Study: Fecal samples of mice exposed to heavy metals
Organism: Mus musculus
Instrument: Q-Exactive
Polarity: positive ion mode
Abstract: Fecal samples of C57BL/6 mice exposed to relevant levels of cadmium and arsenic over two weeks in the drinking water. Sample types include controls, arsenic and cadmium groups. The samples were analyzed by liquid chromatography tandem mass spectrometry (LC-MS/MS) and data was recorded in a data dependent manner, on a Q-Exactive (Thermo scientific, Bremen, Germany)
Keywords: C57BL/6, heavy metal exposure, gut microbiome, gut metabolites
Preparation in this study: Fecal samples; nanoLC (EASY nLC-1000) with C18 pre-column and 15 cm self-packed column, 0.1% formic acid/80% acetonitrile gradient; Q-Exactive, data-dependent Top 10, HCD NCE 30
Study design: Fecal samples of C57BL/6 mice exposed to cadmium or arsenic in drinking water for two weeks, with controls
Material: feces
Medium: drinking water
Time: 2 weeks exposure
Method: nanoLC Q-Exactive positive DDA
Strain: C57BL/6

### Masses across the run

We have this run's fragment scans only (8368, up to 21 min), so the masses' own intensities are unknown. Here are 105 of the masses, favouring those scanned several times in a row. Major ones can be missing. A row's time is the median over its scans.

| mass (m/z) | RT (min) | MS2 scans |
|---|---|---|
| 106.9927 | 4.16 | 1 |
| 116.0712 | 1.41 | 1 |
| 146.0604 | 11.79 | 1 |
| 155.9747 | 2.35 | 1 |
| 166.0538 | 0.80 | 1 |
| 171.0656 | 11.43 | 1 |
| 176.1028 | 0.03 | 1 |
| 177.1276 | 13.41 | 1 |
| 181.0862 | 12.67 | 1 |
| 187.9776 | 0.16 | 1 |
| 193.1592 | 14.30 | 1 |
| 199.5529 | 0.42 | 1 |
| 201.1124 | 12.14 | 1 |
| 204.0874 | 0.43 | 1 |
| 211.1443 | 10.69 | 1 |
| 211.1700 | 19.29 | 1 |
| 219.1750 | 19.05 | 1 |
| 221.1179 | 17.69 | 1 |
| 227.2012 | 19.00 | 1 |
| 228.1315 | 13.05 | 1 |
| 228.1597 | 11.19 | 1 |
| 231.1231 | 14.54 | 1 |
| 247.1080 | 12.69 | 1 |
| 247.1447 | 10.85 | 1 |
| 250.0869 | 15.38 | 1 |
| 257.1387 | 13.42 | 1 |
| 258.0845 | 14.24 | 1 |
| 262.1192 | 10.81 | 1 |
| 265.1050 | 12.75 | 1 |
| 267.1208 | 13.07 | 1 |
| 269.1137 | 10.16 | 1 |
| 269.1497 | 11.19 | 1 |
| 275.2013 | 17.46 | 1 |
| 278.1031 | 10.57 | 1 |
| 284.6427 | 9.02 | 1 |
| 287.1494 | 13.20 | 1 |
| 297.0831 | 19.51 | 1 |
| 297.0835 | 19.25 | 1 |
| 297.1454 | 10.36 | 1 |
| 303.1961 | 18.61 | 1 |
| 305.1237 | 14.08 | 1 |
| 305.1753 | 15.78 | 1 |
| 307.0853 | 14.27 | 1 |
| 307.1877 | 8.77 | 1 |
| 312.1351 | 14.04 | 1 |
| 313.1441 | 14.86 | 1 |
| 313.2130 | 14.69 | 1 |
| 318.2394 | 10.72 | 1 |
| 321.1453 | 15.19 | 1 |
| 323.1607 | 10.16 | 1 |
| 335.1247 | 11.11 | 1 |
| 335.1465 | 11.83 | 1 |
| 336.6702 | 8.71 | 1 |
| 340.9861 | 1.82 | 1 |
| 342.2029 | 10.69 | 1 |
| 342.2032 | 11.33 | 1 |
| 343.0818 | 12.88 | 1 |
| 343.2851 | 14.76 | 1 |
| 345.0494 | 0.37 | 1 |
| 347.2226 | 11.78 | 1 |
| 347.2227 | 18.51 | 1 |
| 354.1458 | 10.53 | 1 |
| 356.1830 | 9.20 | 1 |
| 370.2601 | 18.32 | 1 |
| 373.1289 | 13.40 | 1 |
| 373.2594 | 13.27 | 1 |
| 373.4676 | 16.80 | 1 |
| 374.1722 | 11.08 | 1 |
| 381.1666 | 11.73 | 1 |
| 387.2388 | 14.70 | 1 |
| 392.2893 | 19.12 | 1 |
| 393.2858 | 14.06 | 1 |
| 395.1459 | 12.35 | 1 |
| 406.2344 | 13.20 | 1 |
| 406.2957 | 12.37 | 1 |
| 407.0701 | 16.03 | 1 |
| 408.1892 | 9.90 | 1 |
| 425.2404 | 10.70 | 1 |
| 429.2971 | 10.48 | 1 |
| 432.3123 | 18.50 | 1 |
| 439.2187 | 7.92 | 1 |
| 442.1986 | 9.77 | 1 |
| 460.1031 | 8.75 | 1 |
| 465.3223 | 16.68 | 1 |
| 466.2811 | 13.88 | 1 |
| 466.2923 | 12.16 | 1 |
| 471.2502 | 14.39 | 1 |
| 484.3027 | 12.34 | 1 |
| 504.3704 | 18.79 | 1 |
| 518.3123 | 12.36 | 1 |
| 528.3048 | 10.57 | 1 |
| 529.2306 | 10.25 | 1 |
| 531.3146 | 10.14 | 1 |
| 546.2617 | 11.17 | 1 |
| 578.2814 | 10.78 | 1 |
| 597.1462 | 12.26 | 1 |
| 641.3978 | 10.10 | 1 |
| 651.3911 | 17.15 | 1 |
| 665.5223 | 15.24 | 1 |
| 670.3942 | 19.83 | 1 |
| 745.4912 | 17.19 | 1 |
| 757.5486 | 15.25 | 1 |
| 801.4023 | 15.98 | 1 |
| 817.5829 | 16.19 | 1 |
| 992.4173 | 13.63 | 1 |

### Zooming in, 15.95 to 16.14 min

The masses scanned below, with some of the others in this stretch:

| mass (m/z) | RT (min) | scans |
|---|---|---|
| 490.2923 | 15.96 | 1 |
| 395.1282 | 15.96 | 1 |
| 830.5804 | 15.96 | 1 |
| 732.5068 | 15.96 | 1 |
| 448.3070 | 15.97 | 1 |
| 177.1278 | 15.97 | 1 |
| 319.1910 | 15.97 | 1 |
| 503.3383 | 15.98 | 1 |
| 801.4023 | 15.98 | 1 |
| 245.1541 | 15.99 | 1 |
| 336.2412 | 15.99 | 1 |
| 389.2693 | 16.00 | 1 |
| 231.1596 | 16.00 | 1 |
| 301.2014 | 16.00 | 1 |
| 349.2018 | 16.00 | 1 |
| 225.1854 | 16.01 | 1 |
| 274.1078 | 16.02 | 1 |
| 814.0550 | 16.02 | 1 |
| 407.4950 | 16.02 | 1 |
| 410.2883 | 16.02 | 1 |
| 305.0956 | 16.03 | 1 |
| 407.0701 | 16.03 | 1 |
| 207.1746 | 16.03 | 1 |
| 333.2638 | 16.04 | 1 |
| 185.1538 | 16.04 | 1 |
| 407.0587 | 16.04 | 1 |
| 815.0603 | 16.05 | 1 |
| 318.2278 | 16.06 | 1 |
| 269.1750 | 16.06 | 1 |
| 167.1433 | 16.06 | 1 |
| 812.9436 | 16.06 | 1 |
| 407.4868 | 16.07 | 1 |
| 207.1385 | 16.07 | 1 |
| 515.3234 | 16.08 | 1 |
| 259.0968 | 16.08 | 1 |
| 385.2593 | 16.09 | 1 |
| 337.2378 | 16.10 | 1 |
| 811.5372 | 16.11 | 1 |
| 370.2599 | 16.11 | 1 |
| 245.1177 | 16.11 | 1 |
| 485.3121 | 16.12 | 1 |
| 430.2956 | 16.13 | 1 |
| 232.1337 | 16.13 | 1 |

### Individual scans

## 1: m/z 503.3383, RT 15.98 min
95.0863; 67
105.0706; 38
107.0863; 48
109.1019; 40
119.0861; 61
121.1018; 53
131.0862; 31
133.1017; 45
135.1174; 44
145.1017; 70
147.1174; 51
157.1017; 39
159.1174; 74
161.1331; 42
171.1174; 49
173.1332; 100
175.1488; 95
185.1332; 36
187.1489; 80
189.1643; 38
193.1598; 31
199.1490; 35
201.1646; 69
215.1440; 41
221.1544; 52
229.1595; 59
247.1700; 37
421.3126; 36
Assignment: [M+H]+ of C30H46O6. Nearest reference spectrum ilexgeninA, CC1CCC2(C(=O)O)CCC3(C)C(=CCC4C5(C)CCC(O)C(C)(C(=O)O)C5CCC43C)C2C1(C)O; the fit is partial, so an isomer is as likely.
Annotated peaks:
95.0863 = C7H11+
105.0706 = C8H9+
107.0863 = C8H11+
109.1019 = C8H13+
119.0861 = C9H11+
121.1018 = C9H13+
131.0862 = C10H11+
133.1017 = C10H13+
135.1174 = C10H15+
145.1017 = C11H13+
147.1174 = C11H15+
157.1017 = C12H13+
159.1174 = C12H15+
161.1331 = C12H17+
171.1174 = C13H15+
173.1332 = C13H17+
175.1488 = C13H19+
185.1332 = C14H17+
187.1489 = C14H19+
189.1643 = C14H21+
193.1598 = C13H21O+
199.1490 = C15H19+
201.1646 = C15H21+
221.1544 = C14H21O2+
247.1700 = C16H23O2+
421.3126 = C29H41O2+

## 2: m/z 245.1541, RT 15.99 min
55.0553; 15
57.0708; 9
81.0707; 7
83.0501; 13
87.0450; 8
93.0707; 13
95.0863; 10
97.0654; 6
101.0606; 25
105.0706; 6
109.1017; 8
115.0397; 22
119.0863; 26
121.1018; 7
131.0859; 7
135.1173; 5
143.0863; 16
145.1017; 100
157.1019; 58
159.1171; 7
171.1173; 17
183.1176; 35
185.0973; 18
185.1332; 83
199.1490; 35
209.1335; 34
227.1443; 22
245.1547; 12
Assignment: Composition C16H21O2+; not identified further.
Annotated peaks:
55.0553 = C4H7+
57.0708 = C4H9+
81.0707 = C6H9+
83.0501 = C5H7O+
87.0450 = C4H7O2+
93.0707 = C7H9+
95.0863 = C7H11+
97.0654 = C6H9O+
101.0606 = C5H9O2+
105.0706 = C8H9+
109.1017 = C8H13+
119.0863 = C9H11+
121.1018 = C9H13+
131.0859 = C10H11+
135.1173 = C10H15+
143.0863 = C11H11+
145.1017 = C11H13+
157.1019 = C12H13+ loss of C4H8O2
159.1171 = C12H15+ loss of C4H6O2
171.1173 = C13H15+ loss of C3H6O2
183.1176 = C14H15+ loss of C2H6O2
185.0973 = C13H13O+ loss of C3H8O
185.1332 = C14H17+ loss of C2H4O2
199.1490 = C15H19+ loss of CH2O2
209.1335 = C16H17+ loss of 2 H2O
227.1443 = C16H19O+ loss of H2O
245.1547 = C16H21O2+ (precursor)

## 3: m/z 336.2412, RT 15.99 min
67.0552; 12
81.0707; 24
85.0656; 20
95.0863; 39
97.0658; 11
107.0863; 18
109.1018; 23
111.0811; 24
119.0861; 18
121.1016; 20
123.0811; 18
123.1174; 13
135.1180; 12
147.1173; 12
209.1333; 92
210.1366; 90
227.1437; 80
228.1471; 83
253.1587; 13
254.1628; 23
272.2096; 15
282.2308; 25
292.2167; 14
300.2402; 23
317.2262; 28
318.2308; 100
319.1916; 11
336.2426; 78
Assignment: Losses from the precursor: H2O to 318.2308. Small ions: 147.1173 C11H15+, 135.1180 C10H15+, 123.1174 C9H15+, 123.0811 C8H11O+, 121.1016 C9H13+, 119.0861 C9H11+, 111.0811 C7H11O+, 109.1018 C8H13+, 107.0863 C8H11+, 97.0658 C6H9O+, 95.0863 C7H11+, 85.0656 C5H9O+, 81.0707 C6H9+, 67.0552 C5H7+.

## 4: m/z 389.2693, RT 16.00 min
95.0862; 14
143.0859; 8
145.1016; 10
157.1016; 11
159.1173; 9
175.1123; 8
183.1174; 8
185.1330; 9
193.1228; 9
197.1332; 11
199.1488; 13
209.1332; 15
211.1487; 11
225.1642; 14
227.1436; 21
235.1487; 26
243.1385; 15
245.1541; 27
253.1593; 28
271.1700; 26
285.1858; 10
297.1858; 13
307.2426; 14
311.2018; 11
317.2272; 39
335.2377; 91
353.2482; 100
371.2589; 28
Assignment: Composition C24H37O4+; not identified further.
Annotated peaks:
95.0862 = C7H11+
143.0859 = C11H11+
145.1016 = C11H13+
157.1016 = C12H13+
159.1173 = C12H15+
175.1123 = C12H15O+
183.1174 = C14H15+
185.1330 = C14H17+
193.1228 = C12H17O2+
197.1332 = C15H17+
199.1488 = C15H19+
209.1332 = C16H17+
211.1487 = C16H19+
225.1642 = C17H21+
227.1436 = C16H19O+
243.1385 = C16H19O2+
245.1541 = C16H21O2+
271.1700 = C18H23O2+
285.1858 = C19H25O2+
307.2426 = C23H31+
311.2018 = C21H27O2+
317.2272 = C24H29+
335.2377 = C24H31O+ loss of 3 H2O
353.2482 = C24H33O2+ loss of 2 H2O
371.2589 = C24H35O3+ loss of H2O

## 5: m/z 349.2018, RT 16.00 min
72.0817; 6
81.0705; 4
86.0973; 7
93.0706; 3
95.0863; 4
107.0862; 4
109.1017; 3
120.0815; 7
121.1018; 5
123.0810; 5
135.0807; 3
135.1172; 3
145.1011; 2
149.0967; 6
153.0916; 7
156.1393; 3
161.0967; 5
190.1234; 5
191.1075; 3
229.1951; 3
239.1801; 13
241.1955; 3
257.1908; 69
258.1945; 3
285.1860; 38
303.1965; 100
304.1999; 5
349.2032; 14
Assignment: Ion C20H29O5+, likely [M+H]+ of C20H28O5; structure open.
Candidates for C20H28O5 [M+H]+, with the chance of each:
Gibberellin A53, C=C1CC23CC1(O)CCC2C1(C)CCCC(C)(C(=O)O)C1C3C(=O)O 0.04
C=C1CC23CC1CCC2C1(CO)CCCC(C)(C(=O)O)C1C3C(=O)O 0.04
C=C1CC2(C=O)CC1CCC2C1(C)CCCC(C)(C(=O)O)C1C(=O)O 0.03
not listed 0.89
Annotated peaks:
95.0863 = C7H11+
121.1018 = C9H13+
123.0810 = C8H11O+
149.0967 = C10H13O+
153.0916 = C9H13O2+
161.0967 = C11H13O+
239.1801 = C18H23+
257.1908 = C18H25O+ loss of C2H4O4
285.1860 = C19H25O2+ loss of CH2O2 + H2O
303.1965 = C19H27O3+ loss of CH2O2
349.2032 = C20H29O5+ (precursor)

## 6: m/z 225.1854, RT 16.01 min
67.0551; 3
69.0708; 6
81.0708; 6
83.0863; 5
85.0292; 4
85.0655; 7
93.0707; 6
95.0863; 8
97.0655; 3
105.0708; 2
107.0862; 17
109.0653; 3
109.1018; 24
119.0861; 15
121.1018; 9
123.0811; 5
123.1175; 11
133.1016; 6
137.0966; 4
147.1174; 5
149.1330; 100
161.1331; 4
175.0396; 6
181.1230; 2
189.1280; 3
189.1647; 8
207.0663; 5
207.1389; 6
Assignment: Ion C14H25O2+, likely [M+H]+ of C14H24O2; structure open.
Annotated peaks:
69.0708 = C5H9+
81.0708 = C6H9+
83.0863 = C6H11+
85.0655 = C5H9O+
93.0707 = C7H9+
95.0863 = C7H11+
107.0862 = C8H11+
109.1018 = C8H13+
119.0861 = C9H11+
121.1018 = C9H13+
123.0811 = C8H11O+
123.1175 = C9H15+
147.1174 = C11H15+
149.1330 = C11H17+ loss of C3H8O2
189.1647 = C14H21+ loss of 2 H2O

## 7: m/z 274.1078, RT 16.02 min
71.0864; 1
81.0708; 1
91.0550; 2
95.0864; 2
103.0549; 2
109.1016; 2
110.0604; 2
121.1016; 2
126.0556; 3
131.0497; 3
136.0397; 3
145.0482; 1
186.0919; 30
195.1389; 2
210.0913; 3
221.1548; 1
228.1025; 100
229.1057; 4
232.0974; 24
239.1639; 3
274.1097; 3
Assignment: Ion C15H16NO4+, likely [M+H]+ of C15H15NO4; structure open.
Annotated peaks:
186.0919 = C12H12NO+ loss of C3H4O3
228.1025 = C14H14NO2+ loss of CH2O2
232.0974 = C13H14NO3+ loss of C2H2O
274.1097 = C15H16NO4+ (precursor)

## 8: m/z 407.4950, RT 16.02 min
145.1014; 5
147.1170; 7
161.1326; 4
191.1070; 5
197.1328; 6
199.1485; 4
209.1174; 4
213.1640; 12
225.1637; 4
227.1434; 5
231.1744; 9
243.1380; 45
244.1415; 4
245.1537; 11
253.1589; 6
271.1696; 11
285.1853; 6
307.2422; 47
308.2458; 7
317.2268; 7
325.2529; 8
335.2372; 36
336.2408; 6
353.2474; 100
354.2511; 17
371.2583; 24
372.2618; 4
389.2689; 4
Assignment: Small ions: 147.1170 C11H15+, 145.1014 C11H13+.

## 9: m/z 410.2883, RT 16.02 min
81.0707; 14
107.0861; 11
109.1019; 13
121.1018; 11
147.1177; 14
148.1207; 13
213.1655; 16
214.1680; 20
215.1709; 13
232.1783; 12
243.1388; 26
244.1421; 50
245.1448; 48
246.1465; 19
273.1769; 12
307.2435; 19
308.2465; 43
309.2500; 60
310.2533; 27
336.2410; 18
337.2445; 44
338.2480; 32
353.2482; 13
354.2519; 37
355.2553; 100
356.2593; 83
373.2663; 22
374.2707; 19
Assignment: Small ions: 147.1177 C11H15+, 121.1018 C9H13+, 109.1019 C8H13+, 107.0861 C8H11+, 81.0707 C6H9+.

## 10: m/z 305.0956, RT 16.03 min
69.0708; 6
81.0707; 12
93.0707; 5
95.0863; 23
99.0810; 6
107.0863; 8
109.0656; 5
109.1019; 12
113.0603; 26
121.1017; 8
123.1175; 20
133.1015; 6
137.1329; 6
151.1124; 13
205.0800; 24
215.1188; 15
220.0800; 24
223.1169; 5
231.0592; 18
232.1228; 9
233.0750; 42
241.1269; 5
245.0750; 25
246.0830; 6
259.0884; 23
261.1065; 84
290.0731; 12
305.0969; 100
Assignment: Ion C15H17N2O3S+, likely [M+H]+ of C15H16N2O3S; structure open.
Annotated peaks:
69.0708 = C5H9+
81.0707 = C6H9+
93.0707 = C7H9+
95.0863 = C7H11+
99.0810 = C6H11O+
107.0863 = C8H11+
109.0656 = C7H9O+
109.1019 = C8H13+
113.0603 = C6H9O2+
121.1017 = C9H13+
133.1015 = C10H13+
205.0800 = C11H13N2S+
215.1188 = C13H15N2O+ loss of C2H2O2S
220.0800 = C12H14NOS+ loss of C3H3NO2
231.0592 = C12H11N2OS+ loss of C3H6O2
232.1228 = C13H16N2O2+•
233.0750 = C12H13N2OS+ loss of C3H4O2
245.0750 = C13H13N2OS+ loss of C2H4O2
261.1065 = C14H17N2OS+ loss of CO2
290.0731 = C14H14N2O3S+•
305.0969 = C15H17N2O3S+ (precursor)

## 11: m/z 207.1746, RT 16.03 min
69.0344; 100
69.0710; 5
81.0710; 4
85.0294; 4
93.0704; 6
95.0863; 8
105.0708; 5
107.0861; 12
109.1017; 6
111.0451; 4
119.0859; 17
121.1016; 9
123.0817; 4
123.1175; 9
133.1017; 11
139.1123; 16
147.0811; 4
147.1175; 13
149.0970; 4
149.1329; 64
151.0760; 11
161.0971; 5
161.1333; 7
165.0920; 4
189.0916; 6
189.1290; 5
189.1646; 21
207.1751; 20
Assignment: Composition C14H23O+; not identified further.
Annotated peaks:
69.0344 = C4H5O+
69.0710 = C5H9+
81.0710 = C6H9+
93.0704 = C7H9+
95.0863 = C7H11+
105.0708 = C8H9+
107.0861 = C8H11+
109.1017 = C8H13+ loss of C6H10O
119.0859 = C9H11+ loss of C5H12O
121.1016 = C9H13+ loss of C5H10O
123.1175 = C9H15+ loss of C5H8O
133.1017 = C10H13+ loss of C4H10O
139.1123 = C9H15O+ loss of C5H8
147.1175 = C11H15+ loss of C3H8O
149.1329 = C11H17+ loss of C3H6O
161.1333 = C12H17+ loss of C2H6O
189.1646 = C14H21+ loss of H2O
207.1751 = C14H23O+ (precursor)

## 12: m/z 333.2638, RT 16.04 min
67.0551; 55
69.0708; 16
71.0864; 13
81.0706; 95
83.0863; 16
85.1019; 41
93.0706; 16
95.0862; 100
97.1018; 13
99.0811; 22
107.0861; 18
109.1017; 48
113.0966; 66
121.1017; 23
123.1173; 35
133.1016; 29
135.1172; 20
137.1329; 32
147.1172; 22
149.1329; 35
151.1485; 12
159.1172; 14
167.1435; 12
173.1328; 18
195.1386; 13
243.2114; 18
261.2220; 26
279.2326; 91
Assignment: Ion C18H37O5+, likely [M+H]+ of C18H36O5; structure open.
Candidates for C18H36O5 [M+H]+, with the chance of each:
CCCCCC(O)C(O)CC(O)CCCCCCCCC(=O)O (in silico) 0.05
9,10,13-trihydroxystearic acid, CCCCCC(O)CCC(O)C(O)CCCCCCCC(=O)O 0.04
9,12,13-trihydroxyoctadecanoic acid, CCCCCC(O)C(O)CCC(O)CCCCCCCC(=O)O (in silico) 0.03
not listed 0.88
Annotated peaks:
67.0551 = C5H7+
69.0708 = C5H9+
71.0864 = C5H11+
81.0706 = C6H9+
83.0863 = C6H11+
85.1019 = C6H13+
93.0706 = C7H9+
95.0862 = C7H11+
97.1018 = C7H13+
99.0811 = C6H11O+
107.0861 = C8H11+
109.1017 = C8H13+
113.0966 = C7H13O+
121.1017 = C9H13+
123.1173 = C9H15+
133.1016 = C10H13+
135.1172 = C10H15+
137.1329 = C10H17+
147.1172 = C11H15+
149.1329 = C11H17+
151.1485 = C11H19+
159.1172 = C12H15+
167.1435 = C11H19O+
173.1328 = C13H17+
243.2114 = C18H27+
261.2220 = C18H29O+
279.2326 = C18H31O2+ loss of 3 H2O

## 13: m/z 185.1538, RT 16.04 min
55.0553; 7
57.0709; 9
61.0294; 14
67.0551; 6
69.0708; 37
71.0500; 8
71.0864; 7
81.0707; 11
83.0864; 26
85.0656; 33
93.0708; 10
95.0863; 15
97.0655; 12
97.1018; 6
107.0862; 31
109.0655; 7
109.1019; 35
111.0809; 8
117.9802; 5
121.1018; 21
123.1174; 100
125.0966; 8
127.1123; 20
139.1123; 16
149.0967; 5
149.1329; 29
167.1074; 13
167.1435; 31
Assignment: Ion C11H21O2+, likely [M+H]+ of C11H20O2; structure open.
Annotated peaks:
55.0553 = C4H7+
57.0709 = C4H9+
61.0294 = C2H5O2+
67.0551 = C5H7+
69.0708 = C5H9+
71.0500 = C4H7O+
71.0864 = C5H11+
81.0707 = C6H9+
83.0864 = C6H11+
85.0656 = C5H9O+
93.0708 = C7H9+
95.0863 = C7H11+ loss of C4H10O2
97.0655 = C6H9O+ loss of C5H12O
97.1018 = C7H13+ loss of C4H8O2
107.0862 = C8H11+
109.1019 = C8H13+ loss of C3H8O2
111.0809 = C7H11O+ loss of C4H10O
121.1018 = C9H13+
123.1174 = C9H15+ loss of C2H6O2
125.0966 = C8H13O+ loss of C3H8O
127.1123 = C8H15O+ loss of C3H6O
139.1123 = C9H15O+ loss of C2H6O
149.1329 = C11H17+ loss of 2 H2O
167.1435 = C11H19O+ loss of H2O

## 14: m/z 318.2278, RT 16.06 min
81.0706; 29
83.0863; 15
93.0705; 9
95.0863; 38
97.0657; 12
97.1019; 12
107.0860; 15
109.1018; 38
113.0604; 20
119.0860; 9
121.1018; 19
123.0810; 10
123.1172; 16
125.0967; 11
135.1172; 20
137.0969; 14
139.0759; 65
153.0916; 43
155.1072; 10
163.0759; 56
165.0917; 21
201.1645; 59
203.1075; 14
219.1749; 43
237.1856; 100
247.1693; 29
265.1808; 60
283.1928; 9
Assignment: Ion C16H32NO5+, likely [M+NH4]+ of C16H28O5; structure open.
Annotated peaks:
81.0706 = C6H9+
83.0863 = C6H11+
93.0705 = C7H9+
95.0863 = C7H11+
97.0657 = C6H9O+
97.1019 = C7H13+
107.0860 = C8H11+
109.1018 = C8H13+
113.0604 = C6H9O2+
119.0860 = C9H11+
121.1018 = C9H13+
123.0810 = C8H11O+
123.1172 = C9H15+
125.0967 = C8H13O+
135.1172 = C10H15+
137.0969 = C9H13O+
139.0759 = C8H11O2+
153.0916 = C9H13O2+
155.1072 = C9H15O2+
163.0759 = C10H11O2+
165.0917 = C10H13O2+
201.1645 = C15H21+
219.1749 = C15H23O+
237.1856 = C15H25O2+
265.1808 = C16H25O3+ loss of 2 H2O + NH3
283.1928 = C16H27O4+ loss of H2O + NH3

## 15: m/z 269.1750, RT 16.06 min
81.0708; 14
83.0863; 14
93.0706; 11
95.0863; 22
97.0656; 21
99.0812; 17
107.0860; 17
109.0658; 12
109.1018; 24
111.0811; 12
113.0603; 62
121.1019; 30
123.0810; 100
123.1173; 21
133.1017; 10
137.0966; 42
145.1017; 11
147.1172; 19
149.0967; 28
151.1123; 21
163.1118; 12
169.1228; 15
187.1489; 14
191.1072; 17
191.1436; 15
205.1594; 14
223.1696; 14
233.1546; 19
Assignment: Composition C15H25O4+; not identified further.
Annotated peaks:
81.0708 = C6H9+
83.0863 = C6H11+
93.0706 = C7H9+
95.0863 = C7H11+
97.0656 = C6H9O+
99.0812 = C6H11O+
107.0860 = C8H11+
109.0658 = C7H9O+
109.1018 = C8H13+
111.0811 = C7H11O+
113.0603 = C6H9O2+
121.1019 = C9H13+
123.0810 = C8H11O+
123.1173 = C9H15+
133.1017 = C10H13+
137.0966 = C9H13O+
145.1017 = C11H13+
147.1172 = C11H15+
149.0967 = C10H13O+
151.1123 = C10H15O+
163.1118 = C11H15O+
169.1228 = C10H17O2+
187.1489 = C14H19+
191.1072 = C12H15O2+
191.1436 = C13H19O+ loss of C2H6O3
205.1594 = C14H21O+ loss of CH2O2 + H2O
223.1696 = C14H23O2+ loss of CH2O2
233.1546 = C15H21O2+ loss of 2 H2O

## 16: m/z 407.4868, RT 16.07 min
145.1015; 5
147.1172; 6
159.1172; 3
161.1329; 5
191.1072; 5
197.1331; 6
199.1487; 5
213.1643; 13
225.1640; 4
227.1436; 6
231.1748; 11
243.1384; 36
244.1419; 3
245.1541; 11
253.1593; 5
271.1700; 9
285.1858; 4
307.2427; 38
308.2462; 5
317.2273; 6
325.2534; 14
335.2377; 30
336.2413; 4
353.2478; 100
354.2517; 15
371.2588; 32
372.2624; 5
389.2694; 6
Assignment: Small ions: 147.1172 C11H15+, 145.1015 C11H13+.

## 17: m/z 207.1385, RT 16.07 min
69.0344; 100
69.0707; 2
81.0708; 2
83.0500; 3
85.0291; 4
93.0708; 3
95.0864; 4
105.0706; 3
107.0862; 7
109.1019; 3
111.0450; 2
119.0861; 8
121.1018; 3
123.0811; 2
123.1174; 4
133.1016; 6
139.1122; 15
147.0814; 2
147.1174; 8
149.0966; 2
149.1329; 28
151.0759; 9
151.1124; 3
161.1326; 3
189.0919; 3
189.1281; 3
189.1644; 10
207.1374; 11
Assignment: Composition C13H19O2+; not identified further.
Annotated peaks:
69.0344 = C4H5O+
85.0291 = C4H5O2+
95.0864 = C7H11+
107.0862 = C8H11+
119.0861 = C9H11+ loss of C4H8O2
123.1174 = C9H15+ loss of C4H4O2
133.1016 = C10H13+ loss of C3H6O2
139.1122 = C9H15O+ loss of C4H4O
147.1174 = C11H15+ loss of C2H4O2
149.1329 = C11H17+ loss of C2H2O2
151.0759 = C9H11O2+ loss of C4H8
207.1374 = C13H19O2+ (precursor)

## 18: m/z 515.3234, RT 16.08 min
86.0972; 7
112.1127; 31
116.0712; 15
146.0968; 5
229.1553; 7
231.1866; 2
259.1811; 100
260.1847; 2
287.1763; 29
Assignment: Ion C28H43N4O5+, likely [M+H]+ of C28H42N4O5; structure open.
Annotated peaks:
86.0972 = C5H12N+
112.1127 = C7H14N+
116.0712 = C5H10NO2+
146.0968 = C10H12N+
229.1553 = C11H21N2O3+
259.1811 = C16H23N2O+
287.1763 = C17H23N2O2+

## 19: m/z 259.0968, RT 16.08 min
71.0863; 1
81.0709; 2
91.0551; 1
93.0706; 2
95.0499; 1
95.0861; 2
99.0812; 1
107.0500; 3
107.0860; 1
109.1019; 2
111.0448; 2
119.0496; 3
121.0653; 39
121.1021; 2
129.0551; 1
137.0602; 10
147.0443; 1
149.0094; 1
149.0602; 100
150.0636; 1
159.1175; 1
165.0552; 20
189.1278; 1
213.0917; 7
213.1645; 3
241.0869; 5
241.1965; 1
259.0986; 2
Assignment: Composition C15H15O4+; not identified further. Likely class: Stilbenes.
Annotated peaks:
121.0653 = C8H9O+
137.0602 = C8H9O2+
149.0602 = C9H9O2+
165.0552 = C9H9O3+ loss of C6H6O
213.0917 = C14H13O2+ loss of CH2O2
241.0869 = C15H13O3+ loss of H2O
259.0986 = C15H15O4+ (precursor)

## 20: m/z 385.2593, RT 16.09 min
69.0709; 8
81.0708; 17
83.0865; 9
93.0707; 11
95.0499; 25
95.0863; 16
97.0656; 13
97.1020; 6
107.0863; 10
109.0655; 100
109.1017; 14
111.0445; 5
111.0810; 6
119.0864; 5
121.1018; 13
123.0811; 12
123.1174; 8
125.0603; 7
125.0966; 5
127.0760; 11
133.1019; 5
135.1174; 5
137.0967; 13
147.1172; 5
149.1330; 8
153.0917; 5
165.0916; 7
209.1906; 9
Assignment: Best ion formula, uncertain: C21H37O6+.
Annotated peaks:
69.0709 = C5H9+
81.0708 = C6H9+
83.0865 = C6H11+
93.0707 = C7H9+
95.0499 = C6H7O+
95.0863 = C7H11+
97.0656 = C6H9O+
97.1020 = C7H13+
107.0863 = C8H11+
109.0655 = C7H9O+
109.1017 = C8H13+
111.0445 = C6H7O2+
111.0810 = C7H11O+
119.0864 = C9H11+
121.1018 = C9H13+
123.0811 = C8H11O+
123.1174 = C9H15+
125.0603 = C7H9O2+
125.0966 = C8H13O+
127.0760 = C7H11O2+
133.1019 = C10H13+
135.1174 = C10H15+
137.0967 = C9H13O+
147.1172 = C11H15+
149.1330 = C11H17+
153.0917 = C9H13O2+
165.0916 = C10H13O2+
209.1906 = C14H25O+

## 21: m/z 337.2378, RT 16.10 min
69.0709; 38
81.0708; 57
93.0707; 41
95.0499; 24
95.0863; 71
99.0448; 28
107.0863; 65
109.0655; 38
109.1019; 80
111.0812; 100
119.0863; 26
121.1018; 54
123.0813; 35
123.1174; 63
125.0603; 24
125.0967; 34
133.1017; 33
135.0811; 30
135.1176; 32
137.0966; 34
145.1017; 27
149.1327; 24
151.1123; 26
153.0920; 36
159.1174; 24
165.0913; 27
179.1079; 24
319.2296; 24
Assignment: Composition C20H33O4+; not identified further.
Annotated peaks:
69.0709 = C5H9+
81.0708 = C6H9+
93.0707 = C7H9+
95.0499 = C6H7O+
95.0863 = C7H11+
99.0448 = C5H7O2+
107.0863 = C8H11+
109.0655 = C7H9O+
109.1019 = C8H13+
111.0812 = C7H11O+
119.0863 = C9H11+
121.1018 = C9H13+
123.0813 = C8H11O+
123.1174 = C9H15+
125.0603 = C7H9O2+
125.0967 = C8H13O+
133.1017 = C10H13+
135.0811 = C9H11O+
135.1176 = C10H15+
137.0966 = C9H13O+
145.1017 = C11H13+
149.1327 = C11H17+
151.1123 = C10H15O+
153.0920 = C9H13O2+
159.1174 = C12H15+
165.0913 = C10H13O2+
179.1079 = C11H15O2+
319.2296 = C20H31O3+ loss of H2O

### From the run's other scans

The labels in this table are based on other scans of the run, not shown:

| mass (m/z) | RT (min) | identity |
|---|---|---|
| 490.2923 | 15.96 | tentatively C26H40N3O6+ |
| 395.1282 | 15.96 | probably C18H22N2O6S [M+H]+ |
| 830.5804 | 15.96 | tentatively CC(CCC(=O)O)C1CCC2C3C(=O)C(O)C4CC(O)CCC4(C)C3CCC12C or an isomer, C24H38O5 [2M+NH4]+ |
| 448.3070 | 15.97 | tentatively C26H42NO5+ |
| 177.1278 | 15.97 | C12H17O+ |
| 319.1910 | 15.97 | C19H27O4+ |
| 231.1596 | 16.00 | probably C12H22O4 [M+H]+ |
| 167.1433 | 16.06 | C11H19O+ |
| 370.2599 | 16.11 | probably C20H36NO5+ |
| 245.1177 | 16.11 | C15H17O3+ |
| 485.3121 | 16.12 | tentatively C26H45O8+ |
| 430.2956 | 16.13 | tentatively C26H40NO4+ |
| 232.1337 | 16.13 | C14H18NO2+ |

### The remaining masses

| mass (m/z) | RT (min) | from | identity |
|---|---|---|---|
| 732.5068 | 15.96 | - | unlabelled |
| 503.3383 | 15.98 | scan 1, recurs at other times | tentatively ilexgeninA or an isomer, C30H46O6 [M+H]+ (perhaps background, or a peak's tail) |
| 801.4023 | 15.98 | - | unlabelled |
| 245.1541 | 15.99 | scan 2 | C16H21O2+ |
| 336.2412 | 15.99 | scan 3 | unlabelled |
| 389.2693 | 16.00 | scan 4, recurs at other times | C24H37O4+ (perhaps background, or a peak's tail) |
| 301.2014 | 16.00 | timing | probably [M+H]+ of the molecule that gives 318.2278 (C16H28O5) |
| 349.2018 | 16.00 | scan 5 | probably C20H28O5 [M+H]+ |
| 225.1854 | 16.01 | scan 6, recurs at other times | probably C14H24O2 [M+H]+ (perhaps background, or a peak's tail) |
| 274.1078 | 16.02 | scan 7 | probably C15H15NO4 [M+H]+ |
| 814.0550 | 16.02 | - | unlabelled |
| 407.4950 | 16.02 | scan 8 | unlabelled |
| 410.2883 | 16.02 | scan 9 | unlabelled |
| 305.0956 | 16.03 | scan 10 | probably C15H16N2O3S [M+H]+ |
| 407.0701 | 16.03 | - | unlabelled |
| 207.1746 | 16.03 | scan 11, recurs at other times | C14H23O+ (perhaps background, or a peak's tail) |
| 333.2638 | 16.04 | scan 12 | probably C18H36O5 [M+H]+ |
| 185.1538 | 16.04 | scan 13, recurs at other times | probably C11H20O2 [M+H]+ (perhaps background, or a peak's tail) |
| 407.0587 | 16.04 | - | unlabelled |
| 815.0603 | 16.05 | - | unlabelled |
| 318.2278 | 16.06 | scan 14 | probably C16H28O5 [M+NH4]+ |
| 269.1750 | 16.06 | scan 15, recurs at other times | C15H25O4+ (perhaps background, or a peak's tail) |
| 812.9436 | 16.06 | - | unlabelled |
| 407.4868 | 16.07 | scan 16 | unlabelled |
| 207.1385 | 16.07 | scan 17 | C13H19O2+ |
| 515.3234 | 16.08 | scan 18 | probably C28H42N4O5 [M+H]+ |
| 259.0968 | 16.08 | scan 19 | C15H15O4+ |
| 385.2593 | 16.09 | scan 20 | tentatively C21H37O6+ |
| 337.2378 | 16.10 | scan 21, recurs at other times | C20H33O4+ (perhaps background, or a peak's tail) |
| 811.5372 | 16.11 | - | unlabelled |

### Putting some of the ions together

- At 16.06 min, 2 masses probably come from one molecule, C16H28O5: 318.2278 [M+NH4]+ and 301.2014 [M+H]+.